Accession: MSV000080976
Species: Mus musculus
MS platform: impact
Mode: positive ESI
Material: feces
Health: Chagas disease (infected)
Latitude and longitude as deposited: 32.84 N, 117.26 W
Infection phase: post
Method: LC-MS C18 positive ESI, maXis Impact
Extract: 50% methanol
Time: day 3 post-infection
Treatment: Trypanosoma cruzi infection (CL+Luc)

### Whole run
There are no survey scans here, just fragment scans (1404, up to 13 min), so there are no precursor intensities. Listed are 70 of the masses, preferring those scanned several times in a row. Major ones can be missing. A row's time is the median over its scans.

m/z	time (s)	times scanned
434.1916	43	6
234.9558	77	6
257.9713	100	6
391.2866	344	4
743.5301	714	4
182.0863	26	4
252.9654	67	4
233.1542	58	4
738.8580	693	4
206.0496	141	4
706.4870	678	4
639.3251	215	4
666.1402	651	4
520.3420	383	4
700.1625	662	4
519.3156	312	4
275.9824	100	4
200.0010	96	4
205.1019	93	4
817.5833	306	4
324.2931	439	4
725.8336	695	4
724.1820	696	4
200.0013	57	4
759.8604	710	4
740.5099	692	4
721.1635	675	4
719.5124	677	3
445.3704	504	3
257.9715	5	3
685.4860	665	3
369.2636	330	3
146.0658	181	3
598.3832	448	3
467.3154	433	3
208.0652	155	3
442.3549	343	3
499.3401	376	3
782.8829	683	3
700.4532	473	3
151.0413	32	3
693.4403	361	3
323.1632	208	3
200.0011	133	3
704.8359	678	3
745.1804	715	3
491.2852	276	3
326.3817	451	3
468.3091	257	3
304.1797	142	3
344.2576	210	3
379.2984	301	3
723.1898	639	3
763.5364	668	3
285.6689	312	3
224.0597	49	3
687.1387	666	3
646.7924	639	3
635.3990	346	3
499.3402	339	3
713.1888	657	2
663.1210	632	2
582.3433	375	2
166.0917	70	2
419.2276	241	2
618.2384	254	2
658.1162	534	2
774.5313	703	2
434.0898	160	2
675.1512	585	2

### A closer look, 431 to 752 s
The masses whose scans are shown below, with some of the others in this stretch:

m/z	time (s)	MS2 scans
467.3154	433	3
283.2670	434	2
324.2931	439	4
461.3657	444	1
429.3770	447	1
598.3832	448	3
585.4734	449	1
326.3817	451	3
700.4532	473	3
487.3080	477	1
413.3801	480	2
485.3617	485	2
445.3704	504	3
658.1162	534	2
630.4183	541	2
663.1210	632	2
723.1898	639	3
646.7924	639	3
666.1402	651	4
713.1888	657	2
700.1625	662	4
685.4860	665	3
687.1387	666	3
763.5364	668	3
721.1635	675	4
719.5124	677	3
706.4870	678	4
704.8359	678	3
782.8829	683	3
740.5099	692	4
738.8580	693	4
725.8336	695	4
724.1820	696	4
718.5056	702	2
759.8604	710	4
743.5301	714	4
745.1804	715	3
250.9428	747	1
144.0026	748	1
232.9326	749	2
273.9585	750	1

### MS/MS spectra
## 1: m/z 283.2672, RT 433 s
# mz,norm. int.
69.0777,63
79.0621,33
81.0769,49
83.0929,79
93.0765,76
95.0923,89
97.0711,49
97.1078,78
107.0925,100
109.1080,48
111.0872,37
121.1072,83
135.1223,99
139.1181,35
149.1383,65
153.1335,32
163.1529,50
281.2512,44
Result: Tentative composition C18H35O2+. A better scan would help confirm this. Some main peaks are unassigned, so the spectrum may be mixed.

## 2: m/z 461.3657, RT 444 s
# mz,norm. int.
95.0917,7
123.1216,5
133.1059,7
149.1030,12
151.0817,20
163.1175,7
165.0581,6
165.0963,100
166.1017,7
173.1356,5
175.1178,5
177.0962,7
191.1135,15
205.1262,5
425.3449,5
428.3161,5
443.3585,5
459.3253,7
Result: Tentative composition C29H49O4+. Some main peaks are unassigned, so the spectrum may be mixed.

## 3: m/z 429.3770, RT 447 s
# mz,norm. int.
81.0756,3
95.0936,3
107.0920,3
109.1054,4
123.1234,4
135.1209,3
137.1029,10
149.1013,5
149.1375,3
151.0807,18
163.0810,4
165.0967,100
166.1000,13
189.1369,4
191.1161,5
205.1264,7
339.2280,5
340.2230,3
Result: Composition C29H49O2+; not identified further. A better scan would help confirm this. Some main peaks are unassigned, so the spectrum may be mixed.

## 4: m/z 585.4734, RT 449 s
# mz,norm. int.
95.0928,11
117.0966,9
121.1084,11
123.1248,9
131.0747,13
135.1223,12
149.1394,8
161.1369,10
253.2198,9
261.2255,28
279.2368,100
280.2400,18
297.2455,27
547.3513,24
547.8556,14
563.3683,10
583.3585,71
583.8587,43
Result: Tentative composition C34H65O7+. A better scan would help confirm this. Some main peaks are unassigned, so the spectrum may be mixed.

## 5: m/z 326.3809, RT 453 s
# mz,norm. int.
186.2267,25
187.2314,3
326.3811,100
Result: Composition C22H48N+; not identified further. A better scan would help confirm this.

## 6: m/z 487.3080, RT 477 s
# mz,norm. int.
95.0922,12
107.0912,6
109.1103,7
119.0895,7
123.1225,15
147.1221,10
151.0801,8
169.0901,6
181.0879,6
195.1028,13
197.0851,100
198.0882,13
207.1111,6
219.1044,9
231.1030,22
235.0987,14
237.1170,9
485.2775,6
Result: Composition C29H43O6+; not identified further. A better scan would help confirm this. Some main peaks are unassigned, so the spectrum may be mixed.

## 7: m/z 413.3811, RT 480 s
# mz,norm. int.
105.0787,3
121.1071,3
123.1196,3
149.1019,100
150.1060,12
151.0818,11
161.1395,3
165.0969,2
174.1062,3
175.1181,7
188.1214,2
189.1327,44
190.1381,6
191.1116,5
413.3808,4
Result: Tentative composition C29H49O+. A better scan would help confirm this. Some main peaks are unassigned, so the spectrum may be mixed.

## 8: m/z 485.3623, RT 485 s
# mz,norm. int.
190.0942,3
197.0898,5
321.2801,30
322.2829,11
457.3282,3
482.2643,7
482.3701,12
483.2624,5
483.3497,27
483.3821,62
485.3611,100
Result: Tentative composition C29H50NaO4+. Another ion of the same compound would help confirm this.

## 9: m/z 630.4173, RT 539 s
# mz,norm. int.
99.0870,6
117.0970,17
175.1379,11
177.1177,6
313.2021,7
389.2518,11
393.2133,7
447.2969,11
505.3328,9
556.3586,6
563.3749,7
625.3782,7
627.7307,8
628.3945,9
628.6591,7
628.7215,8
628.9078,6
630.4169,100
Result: Likely siloxane background ion. A better scan would help confirm this.

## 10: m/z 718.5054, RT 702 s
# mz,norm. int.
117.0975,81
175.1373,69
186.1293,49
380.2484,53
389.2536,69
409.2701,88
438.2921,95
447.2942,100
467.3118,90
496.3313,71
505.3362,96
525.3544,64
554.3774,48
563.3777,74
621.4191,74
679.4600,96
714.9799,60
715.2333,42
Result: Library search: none. Ranked ion formulas (unconfirmed): C38H73NO9P+ 0.19.

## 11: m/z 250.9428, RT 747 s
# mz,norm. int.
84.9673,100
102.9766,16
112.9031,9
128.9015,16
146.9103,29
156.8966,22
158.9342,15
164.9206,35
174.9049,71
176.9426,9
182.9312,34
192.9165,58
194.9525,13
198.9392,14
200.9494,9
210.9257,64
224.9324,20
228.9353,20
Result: Likely inorganic or metal-containing ion.

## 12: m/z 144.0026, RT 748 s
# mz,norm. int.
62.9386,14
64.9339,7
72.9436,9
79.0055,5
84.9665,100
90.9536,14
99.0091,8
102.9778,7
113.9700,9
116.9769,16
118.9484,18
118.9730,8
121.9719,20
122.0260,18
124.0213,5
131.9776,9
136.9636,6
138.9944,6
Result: Likely inorganic or metal-containing ion.

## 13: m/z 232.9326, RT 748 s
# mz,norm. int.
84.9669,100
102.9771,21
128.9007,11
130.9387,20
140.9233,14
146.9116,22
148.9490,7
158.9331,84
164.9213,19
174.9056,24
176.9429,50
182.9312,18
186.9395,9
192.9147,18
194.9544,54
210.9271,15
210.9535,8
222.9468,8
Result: Likely inorganic or metal-containing ion.

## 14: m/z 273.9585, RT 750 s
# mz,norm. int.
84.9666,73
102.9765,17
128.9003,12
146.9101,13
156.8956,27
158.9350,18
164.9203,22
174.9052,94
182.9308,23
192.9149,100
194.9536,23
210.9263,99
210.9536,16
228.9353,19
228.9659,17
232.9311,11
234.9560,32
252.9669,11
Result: Likely inorganic or metal-containing ion.

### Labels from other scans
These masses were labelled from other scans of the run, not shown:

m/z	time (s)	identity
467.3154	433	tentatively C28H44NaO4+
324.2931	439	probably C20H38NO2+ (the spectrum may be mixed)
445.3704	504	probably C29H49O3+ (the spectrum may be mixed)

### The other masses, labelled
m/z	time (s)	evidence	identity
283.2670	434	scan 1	tentatively C18H35O2+ (the spectrum may be mixed)
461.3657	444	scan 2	tentatively C29H49O4+ (the spectrum may be mixed)
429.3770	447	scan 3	probably C29H49O2+ (the spectrum may be mixed)
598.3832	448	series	likely an ethoxylated polymer, in a series 44.026 Da apart in neutral mass
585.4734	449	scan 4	tentatively C34H65O7+ (the spectrum may be mixed)
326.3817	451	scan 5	probably C22H48N+
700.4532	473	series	likely an ethoxylated polymer, in a series 44.026 Da apart in neutral mass
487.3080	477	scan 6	probably C29H43O6+ (the spectrum may be mixed)
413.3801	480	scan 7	tentatively C29H49O+ (the spectrum may be mixed)
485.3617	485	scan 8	tentatively C29H50NaO4+
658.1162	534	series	likely an ethoxylated polymer, in a series 44.026 Da apart in neutral mass
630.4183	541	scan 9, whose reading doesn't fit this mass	no label
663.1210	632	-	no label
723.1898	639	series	likely an ethoxylated polymer, in a series 44.026 Da apart in neutral mass
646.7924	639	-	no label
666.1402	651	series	likely an ethoxylated polymer, in a series 44.026 Da apart in neutral mass
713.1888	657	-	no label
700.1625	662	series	likely an ethoxylated polymer, in a series 44.026 Da apart in neutral mass
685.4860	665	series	likely an ethoxylated polymer, in a series 44.026 Da apart in neutral mass
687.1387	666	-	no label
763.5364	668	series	likely an ethoxylated polymer, in a series 44.026 Da apart in neutral mass
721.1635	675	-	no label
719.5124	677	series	likely an ethoxylated polymer, in a series 44.026 Da apart in neutral mass
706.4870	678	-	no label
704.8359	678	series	likely an ethoxylated polymer, in a series 44.026 Da apart in neutral mass
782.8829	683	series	likely an ethoxylated polymer, in a series 44.026 Da apart in neutral mass
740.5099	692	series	likely an ethoxylated polymer, in a series 44.026 Da apart in neutral mass
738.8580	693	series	likely an ethoxylated polymer, in a series 44.026 Da apart in neutral mass
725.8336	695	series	likely an ethoxylated polymer, in a series 44.026 Da apart in neutral mass
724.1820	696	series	likely an ethoxylated polymer, in a series 44.026 Da apart in neutral mass
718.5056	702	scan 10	no label
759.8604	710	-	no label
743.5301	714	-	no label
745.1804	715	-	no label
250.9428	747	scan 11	probably an inorganic or metal-containing ion
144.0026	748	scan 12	probably an inorganic or metal-containing ion
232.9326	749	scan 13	probably an inorganic or metal-containing ion
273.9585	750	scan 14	probably an inorganic or metal-containing ion